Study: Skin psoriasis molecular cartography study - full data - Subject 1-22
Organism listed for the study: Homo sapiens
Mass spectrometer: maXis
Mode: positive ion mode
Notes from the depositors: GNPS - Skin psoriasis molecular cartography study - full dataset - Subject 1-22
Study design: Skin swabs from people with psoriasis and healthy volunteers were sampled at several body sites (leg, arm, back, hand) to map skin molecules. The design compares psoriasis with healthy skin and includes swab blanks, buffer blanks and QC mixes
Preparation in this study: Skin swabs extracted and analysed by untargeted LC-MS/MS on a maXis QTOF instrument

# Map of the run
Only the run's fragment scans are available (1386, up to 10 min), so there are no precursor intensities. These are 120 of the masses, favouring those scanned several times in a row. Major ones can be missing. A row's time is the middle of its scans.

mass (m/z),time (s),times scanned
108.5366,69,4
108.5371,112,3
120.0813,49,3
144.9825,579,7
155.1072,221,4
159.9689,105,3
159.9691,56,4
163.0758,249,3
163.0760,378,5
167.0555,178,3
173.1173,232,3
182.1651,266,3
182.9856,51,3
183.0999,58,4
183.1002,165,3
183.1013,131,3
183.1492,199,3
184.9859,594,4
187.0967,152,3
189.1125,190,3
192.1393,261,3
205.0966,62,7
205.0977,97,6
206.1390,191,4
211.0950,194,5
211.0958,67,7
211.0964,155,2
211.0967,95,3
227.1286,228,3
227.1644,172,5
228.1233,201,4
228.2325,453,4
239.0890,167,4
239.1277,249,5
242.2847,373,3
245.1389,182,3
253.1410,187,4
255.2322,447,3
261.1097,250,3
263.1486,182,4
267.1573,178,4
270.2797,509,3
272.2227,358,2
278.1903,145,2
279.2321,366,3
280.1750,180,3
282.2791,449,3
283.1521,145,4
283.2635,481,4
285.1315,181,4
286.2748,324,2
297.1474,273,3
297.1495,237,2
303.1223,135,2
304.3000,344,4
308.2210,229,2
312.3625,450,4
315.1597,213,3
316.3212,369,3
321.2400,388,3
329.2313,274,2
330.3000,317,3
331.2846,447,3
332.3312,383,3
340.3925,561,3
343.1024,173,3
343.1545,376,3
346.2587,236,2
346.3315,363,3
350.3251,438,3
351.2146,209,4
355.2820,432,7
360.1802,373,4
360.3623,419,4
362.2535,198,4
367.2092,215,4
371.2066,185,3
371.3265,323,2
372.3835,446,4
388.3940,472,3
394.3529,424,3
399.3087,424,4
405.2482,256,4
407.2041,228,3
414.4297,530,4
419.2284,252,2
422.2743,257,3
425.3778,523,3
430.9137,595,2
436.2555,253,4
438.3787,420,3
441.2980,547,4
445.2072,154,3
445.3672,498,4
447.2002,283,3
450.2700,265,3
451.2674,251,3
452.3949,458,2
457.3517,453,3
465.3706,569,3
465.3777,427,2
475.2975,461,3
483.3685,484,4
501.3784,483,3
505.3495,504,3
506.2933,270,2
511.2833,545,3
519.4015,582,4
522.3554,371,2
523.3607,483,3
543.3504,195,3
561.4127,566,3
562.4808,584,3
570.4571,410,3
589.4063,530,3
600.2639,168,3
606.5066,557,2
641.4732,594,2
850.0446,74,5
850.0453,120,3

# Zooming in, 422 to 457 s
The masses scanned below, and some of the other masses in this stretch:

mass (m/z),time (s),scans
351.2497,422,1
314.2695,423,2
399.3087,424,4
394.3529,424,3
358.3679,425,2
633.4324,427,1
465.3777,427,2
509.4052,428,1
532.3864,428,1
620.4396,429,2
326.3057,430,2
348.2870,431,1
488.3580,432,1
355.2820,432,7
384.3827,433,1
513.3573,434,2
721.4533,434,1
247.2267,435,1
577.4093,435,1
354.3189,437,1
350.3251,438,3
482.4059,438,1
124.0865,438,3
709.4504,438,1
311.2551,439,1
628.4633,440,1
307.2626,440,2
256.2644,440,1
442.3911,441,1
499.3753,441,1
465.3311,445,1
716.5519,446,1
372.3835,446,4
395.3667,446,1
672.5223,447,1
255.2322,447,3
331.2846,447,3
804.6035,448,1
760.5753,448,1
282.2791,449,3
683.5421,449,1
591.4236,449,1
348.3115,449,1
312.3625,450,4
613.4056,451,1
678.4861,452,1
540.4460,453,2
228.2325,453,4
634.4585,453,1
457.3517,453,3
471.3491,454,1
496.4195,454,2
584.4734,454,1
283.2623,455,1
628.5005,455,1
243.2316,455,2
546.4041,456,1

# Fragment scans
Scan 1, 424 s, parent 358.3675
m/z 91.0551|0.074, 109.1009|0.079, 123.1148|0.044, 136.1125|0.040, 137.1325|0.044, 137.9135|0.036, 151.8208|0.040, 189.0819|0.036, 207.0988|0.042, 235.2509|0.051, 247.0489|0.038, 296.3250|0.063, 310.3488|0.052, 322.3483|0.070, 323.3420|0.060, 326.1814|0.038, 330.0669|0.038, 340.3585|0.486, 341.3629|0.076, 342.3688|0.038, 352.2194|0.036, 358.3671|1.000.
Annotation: Ion formula C22H48NO2+; adduct and structure open. Confidence 0.94.
Fragment ions: 358.3671 precursor; 340.3585 C22H46NO+ (loss of H2O); 322.3483 C22H44N+ (loss of 2 H2O); 310.3488 C21H44N+ (loss of CH4O2); 137.1325 C10H17+; 109.1009 C8H13+

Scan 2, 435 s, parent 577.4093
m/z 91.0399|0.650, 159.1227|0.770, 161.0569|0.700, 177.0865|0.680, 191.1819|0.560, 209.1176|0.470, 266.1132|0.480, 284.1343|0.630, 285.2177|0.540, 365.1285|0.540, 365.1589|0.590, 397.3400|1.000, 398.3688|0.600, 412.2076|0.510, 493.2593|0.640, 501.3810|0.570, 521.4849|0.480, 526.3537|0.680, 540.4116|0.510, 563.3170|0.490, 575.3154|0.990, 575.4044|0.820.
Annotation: Best ion formula, uncertain: C34H57O7+. This scan alone may not settle the call. Much of the strong signal is not assigned to this ion.

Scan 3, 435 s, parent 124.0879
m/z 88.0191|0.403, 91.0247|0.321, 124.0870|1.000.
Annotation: Best ion formula, uncertain: C6H10N3+. This scan alone may not settle the call.

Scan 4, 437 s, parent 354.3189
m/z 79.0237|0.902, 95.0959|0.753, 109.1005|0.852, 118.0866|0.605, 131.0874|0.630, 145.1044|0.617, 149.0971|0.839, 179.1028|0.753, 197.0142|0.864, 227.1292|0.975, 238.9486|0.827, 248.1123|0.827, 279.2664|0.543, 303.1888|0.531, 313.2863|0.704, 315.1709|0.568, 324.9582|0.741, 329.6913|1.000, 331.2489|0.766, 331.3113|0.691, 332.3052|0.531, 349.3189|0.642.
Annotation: By mass alone: 149.0971 C10H13O+, 118.0866 C5H12NO2+.

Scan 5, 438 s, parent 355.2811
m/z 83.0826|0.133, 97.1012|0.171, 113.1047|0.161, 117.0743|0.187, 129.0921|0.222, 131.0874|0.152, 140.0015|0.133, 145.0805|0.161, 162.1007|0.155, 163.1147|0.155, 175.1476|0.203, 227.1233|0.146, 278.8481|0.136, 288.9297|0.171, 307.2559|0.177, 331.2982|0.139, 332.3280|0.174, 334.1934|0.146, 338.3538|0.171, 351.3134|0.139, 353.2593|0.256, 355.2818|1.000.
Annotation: Best ion formula, uncertain: C19H40NaO4+. This ion alone may not settle the call. Much of the strong signal is not assigned to this ion.

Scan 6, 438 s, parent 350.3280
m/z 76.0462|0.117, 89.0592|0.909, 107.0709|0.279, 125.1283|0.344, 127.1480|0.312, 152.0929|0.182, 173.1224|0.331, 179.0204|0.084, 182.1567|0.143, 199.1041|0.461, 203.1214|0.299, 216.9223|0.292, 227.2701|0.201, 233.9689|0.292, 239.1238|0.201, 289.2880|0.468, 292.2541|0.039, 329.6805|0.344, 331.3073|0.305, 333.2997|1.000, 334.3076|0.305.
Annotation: Best ion formula, uncertain: C19H44NO4+. This scan alone may not settle the call.

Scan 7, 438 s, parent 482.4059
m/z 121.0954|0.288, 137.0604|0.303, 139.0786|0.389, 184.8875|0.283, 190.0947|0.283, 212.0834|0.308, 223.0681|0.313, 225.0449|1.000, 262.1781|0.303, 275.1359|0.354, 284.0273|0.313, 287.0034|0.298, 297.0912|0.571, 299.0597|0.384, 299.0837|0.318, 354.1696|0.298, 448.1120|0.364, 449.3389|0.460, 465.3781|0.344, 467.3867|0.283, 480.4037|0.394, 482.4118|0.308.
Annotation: Best ion formula, uncertain: C25H56NO7+. This scan alone may not settle the call. Much of the strong signal is not assigned to this ion.

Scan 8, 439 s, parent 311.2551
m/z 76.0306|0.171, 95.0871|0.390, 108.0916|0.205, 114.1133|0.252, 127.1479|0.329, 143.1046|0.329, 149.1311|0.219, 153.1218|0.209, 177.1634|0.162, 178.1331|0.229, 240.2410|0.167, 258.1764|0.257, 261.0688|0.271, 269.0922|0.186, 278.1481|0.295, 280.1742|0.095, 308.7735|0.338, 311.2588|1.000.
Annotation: Best ion formula, uncertain: C19H35O3+. This scan alone may not settle the call. Much of the strong signal is not assigned to this ion.

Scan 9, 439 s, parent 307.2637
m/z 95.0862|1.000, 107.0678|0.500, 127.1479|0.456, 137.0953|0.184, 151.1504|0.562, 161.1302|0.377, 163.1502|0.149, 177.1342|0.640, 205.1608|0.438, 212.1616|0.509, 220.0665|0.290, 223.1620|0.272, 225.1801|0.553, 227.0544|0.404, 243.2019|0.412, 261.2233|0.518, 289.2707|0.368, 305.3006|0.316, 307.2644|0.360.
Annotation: Best ion formula, uncertain: C20H35O2+. Much of the strong signal is not assigned to this ion.

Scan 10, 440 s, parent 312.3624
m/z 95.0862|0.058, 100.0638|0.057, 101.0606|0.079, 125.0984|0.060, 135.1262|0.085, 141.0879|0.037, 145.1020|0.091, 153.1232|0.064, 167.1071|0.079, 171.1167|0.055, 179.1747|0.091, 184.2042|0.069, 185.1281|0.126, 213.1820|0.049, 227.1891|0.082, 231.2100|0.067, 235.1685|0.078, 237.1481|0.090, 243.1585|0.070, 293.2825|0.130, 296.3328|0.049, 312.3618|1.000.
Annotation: Best ion formula, uncertain: C21H46N+.

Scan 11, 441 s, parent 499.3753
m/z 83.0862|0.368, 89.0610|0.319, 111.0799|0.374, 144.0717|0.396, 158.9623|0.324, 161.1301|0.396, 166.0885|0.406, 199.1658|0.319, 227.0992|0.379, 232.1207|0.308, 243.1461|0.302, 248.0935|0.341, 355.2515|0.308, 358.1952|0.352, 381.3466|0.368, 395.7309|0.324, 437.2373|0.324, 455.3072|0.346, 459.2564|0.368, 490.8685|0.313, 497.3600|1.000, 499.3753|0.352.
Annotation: Best ion formula, uncertain: C32H51O4+. This scan alone may not settle the call. Much of the strong signal is not assigned to this ion.

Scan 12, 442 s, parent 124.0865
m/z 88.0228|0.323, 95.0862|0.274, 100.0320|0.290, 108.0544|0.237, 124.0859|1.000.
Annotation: Best ion formula, uncertain: C6H10N3+. This scan alone may not settle the call.

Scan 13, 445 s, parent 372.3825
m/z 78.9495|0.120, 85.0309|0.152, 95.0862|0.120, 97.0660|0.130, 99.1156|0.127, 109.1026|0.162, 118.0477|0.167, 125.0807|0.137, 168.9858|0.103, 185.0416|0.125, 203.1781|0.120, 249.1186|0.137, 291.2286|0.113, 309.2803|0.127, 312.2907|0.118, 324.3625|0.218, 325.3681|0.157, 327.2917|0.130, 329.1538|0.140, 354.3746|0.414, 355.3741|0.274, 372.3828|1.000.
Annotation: Best ion formula, uncertain: C23H50NO2+.

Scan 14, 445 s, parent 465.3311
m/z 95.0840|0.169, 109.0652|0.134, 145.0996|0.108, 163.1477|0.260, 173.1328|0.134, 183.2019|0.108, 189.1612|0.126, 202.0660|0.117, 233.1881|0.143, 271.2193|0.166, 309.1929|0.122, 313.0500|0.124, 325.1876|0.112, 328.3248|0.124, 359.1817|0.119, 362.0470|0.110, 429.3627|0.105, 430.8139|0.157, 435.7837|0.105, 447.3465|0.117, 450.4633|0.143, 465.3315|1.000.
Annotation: Best ion formula, uncertain: C29H46NaO3+. This ion alone may not settle the call.

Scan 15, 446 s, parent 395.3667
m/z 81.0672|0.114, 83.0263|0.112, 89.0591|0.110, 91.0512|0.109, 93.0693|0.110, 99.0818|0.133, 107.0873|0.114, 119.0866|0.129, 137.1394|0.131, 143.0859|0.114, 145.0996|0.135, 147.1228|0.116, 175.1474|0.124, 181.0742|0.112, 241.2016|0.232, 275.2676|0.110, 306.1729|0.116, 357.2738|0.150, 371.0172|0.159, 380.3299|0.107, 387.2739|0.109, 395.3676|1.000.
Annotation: Best ion formula, uncertain: C29H47+. This scan alone may not settle the call. Much of the strong signal is not assigned to this ion.

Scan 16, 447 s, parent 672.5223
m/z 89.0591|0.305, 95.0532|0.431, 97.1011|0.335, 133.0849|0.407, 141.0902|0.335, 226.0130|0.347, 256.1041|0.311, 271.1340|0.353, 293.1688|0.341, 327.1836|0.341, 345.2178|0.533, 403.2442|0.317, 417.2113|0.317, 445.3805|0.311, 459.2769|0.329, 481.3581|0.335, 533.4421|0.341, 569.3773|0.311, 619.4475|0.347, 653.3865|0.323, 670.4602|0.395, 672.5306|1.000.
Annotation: Best ion formula, uncertain: C34H74NO11+. This scan alone may not settle the call.

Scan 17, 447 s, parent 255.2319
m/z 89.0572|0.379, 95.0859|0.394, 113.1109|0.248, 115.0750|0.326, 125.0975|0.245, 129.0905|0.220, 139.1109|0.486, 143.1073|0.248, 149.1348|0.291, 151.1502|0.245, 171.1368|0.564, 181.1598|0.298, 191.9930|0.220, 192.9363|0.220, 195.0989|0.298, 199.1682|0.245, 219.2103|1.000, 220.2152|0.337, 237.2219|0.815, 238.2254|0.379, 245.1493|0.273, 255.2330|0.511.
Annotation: Ion formula C16H31O2+; adduct and structure open.

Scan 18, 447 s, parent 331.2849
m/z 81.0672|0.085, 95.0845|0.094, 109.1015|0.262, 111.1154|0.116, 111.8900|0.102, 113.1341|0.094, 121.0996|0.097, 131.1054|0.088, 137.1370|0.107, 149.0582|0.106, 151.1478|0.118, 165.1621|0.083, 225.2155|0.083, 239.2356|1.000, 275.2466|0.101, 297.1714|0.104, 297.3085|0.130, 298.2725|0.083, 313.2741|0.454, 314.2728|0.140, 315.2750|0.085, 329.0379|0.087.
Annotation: Ion formula C19H39O4+; adduct and structure open. Confidence 0.99.
Fragment ions: 313.2741 C19H37O3+ (loss of H2O); 239.2356 C16H31O+ (loss of C3H8O3); 151.1478 C11H19+; 131.1054 C7H15O2+; 109.1015 C8H13+; 95.0845 C7H11+

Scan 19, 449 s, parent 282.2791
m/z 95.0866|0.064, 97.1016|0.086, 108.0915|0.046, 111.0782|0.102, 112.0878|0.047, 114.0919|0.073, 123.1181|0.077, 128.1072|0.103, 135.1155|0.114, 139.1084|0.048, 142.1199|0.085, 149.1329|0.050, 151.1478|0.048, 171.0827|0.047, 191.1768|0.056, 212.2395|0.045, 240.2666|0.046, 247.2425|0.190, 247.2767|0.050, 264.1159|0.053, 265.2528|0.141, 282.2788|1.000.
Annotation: Ion formula C18H36NO+; adduct and structure open. Confidence 1.00.
Fragment ions: 282.2788 precursor; 265.2528 C18H33O+ (loss of NH3); 247.2425 C18H31+ (loss of H2O + NH3); 240.2666 C16H34N+ (loss of C2H2O); 151.1478 C11H19+ (loss of C7H17NO); 149.1329 C11H17+; 135.1155 C10H15+; 128.1072 C7H14NO+ (loss of C11H22); 114.0919 C6H12NO+ (loss of C12H24); 97.1016 C7H13+ (loss of C11H23NO); 95.0866 C7H11+ (loss of C11H25NO)

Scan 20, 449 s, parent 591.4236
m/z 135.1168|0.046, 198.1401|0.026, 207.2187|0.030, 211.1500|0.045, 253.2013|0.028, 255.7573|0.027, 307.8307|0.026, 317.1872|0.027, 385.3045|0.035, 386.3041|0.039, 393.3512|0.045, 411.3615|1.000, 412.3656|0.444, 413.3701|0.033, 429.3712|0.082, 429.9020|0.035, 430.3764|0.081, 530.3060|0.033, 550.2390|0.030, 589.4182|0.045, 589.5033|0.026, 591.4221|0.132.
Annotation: [M+H]+ of C35H58O7; a weak lead is CCC(CCC(C)C1CCC2C3C(=O)C=C4CC(OC5OC(CO)C(O)C(O)C5O)CCC4(C)C3CCC12C)C(C)C or something close to it. Confidence 0.57. Likely class: Steroids and steroid derivatives.
Fragment ions: 429.3712 C29H49O2+ (loss of C6H10O5); 411.3615 C29H47O+ (loss of C6H12O6); 393.3512 C29H45+ (loss of C6H14O7); 135.1168 C10H15+

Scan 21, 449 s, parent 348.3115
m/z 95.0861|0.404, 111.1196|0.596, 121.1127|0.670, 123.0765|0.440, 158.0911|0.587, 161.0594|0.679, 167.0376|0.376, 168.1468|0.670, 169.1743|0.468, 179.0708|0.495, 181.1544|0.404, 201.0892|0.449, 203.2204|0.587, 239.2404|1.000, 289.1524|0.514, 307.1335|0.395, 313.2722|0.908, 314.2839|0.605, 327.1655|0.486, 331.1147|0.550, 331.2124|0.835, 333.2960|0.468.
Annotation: Best ion formula, uncertain: C19H42NO4+. Much of the strong signal is not assigned to this ion.

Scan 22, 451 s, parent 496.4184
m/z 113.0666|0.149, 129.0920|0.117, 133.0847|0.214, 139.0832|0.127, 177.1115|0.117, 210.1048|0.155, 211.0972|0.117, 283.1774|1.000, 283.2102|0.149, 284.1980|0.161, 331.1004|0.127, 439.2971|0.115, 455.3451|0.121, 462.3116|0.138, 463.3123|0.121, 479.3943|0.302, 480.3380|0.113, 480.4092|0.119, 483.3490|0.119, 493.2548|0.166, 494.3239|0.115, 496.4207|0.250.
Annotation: Likely formula C26H54O7 ([M+NH4]+, ion C26H58NO7+).

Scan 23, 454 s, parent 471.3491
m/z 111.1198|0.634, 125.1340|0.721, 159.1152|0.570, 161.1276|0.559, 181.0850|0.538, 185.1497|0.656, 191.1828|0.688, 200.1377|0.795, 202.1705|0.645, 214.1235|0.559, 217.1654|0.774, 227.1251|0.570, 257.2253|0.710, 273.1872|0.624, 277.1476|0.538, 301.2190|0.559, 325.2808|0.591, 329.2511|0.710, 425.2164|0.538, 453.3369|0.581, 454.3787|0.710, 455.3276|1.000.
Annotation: Best ion formula, uncertain: C30H47O4+. This scan alone may not settle the call. Much of the strong signal is not assigned to this ion.

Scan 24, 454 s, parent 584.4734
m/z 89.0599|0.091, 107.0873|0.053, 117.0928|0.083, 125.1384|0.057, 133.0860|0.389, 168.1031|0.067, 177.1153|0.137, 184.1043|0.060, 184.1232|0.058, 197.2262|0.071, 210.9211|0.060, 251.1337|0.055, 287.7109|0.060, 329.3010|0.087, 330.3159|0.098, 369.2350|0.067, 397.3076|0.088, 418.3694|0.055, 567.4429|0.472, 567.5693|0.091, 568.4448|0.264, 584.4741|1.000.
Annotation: Best ion formula, uncertain: C30H66NO9+. Confidence 0.74.
Fragment ions: 584.4741 precursor; 568.4448 C29H62NO9+ (loss of CH4); 567.4429 C30H63O9+ (loss of NH3); 197.2262 C14H29+; 184.1232 C14H16+•; 177.1153 C11H15NO+•; 133.0860 C6H13O3+; 89.0599 C4H9O2+

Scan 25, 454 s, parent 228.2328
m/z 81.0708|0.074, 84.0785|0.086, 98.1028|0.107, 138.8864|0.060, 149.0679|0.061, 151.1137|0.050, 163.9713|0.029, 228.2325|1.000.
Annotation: Best ion formula, uncertain: C14H30NO+. This scan alone may not settle the call.

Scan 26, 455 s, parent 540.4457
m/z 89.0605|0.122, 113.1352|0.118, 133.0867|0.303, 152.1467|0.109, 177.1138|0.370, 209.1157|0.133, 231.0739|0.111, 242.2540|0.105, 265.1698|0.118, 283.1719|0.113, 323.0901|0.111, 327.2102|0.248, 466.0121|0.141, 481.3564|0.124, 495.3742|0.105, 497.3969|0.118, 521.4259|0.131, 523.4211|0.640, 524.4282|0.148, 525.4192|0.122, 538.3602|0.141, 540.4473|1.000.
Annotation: Best ion formula, uncertain: C28H62NO8+.

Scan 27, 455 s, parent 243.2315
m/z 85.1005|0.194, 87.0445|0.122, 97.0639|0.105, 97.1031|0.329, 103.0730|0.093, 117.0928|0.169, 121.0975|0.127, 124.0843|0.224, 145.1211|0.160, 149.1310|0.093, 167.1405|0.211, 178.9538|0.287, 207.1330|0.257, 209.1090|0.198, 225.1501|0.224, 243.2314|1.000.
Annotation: Likely formula C15H30O2 ([M+H]+, ion C15H31O2+). Much of the strong signal is not assigned to this ion.

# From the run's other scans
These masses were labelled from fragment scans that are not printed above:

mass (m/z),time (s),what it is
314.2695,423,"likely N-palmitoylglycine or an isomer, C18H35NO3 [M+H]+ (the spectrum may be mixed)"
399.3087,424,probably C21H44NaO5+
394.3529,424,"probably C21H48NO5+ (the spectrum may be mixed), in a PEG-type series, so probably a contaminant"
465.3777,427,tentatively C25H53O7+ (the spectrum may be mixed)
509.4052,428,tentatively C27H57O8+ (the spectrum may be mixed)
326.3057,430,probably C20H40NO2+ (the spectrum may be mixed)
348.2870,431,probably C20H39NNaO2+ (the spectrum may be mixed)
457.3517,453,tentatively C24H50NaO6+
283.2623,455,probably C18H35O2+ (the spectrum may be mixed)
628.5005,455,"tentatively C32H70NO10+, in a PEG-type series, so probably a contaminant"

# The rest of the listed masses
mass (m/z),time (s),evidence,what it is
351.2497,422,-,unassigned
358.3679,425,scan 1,C22H48NO2+
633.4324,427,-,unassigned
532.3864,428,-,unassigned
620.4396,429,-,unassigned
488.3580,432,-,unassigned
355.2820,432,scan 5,tentatively C19H40NaO4+ (the spectrum may be mixed)
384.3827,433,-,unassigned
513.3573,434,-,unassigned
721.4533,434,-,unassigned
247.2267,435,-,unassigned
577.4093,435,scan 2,tentatively C34H57O7+ (the spectrum may be mixed)
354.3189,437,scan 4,unassigned
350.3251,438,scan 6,"tentatively C19H44NO4+, in a PEG-type series, so probably a contaminant"
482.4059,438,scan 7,"tentatively C25H56NO7+ (the spectrum may be mixed), in a PEG-type series, so probably a contaminant"
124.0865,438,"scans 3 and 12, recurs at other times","tentatively C6H10N3+ (perhaps background, or a peak's tail)"
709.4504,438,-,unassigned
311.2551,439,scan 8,tentatively C19H35O3+ (the spectrum may be mixed)
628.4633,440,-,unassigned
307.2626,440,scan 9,tentatively C20H35O2+ (the spectrum may be mixed)
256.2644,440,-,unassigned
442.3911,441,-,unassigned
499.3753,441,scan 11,tentatively C32H51O4+ (the spectrum may be mixed)
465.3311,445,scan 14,tentatively C29H46NaO3+
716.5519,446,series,"likely a PEG-type polymer or detergent, one of a series 44.026 Da apart in neutral mass"
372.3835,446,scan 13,tentatively C23H50NO2+
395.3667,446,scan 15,tentatively C29H47+ (the spectrum may be mixed)
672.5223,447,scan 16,"tentatively C34H74NO11+, in a PEG-type series, so probably a contaminant"
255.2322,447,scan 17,probably C16H31O2+
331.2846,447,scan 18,C19H39O4+
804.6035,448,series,"likely a PEG-type polymer or detergent, one of a series 44.026 Da apart in neutral mass"
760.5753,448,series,"likely a PEG-type polymer or detergent, one of a series 44.026 Da apart in neutral mass"
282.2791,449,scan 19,C18H36NO+
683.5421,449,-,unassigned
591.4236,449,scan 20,"tentatively CCC(CCC(C)C1CCC2C3C(=O)C=C4CC(OC5OC(CO)C(O)C(O)C5O)CCC4(C)C3CCC12C)C(C)C or an isomer, C35H58O7 [M+H]+"
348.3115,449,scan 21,tentatively C19H42NO4+ (the spectrum may be mixed)
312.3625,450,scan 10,tentatively C21H46N+
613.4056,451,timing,probably [M+Na]+ of the molecule that gives 591.4236 (C35H58O7)
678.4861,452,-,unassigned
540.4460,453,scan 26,"tentatively C28H62NO8+, in a PEG-type series, so probably a contaminant"
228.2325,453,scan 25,tentatively C14H30NO+
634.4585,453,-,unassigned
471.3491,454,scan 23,tentatively C30H47O4+ (the spectrum may be mixed)
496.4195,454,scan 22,"probably C26H54O7 [M+NH4]+, in a PEG-type series, so probably a contaminant"
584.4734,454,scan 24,"tentatively C30H66NO9+, in a PEG-type series, so probably a contaminant"
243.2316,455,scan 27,probably C15H30O2 [M+H]+ (the spectrum may be mixed)
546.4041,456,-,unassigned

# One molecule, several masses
- At 449 s, 2 masses probably come from one molecule, tentatively CCC(CCC(C)C1CCC2C3C(=O)C=C4CC(OC5OC(CO)C(O)C(O)C5O)CCC4(C)C3CCC12C)C(C)C or an isomer (C35H58O7): 591.4236 [M+H]+ and 613.4056 [M+Na]+.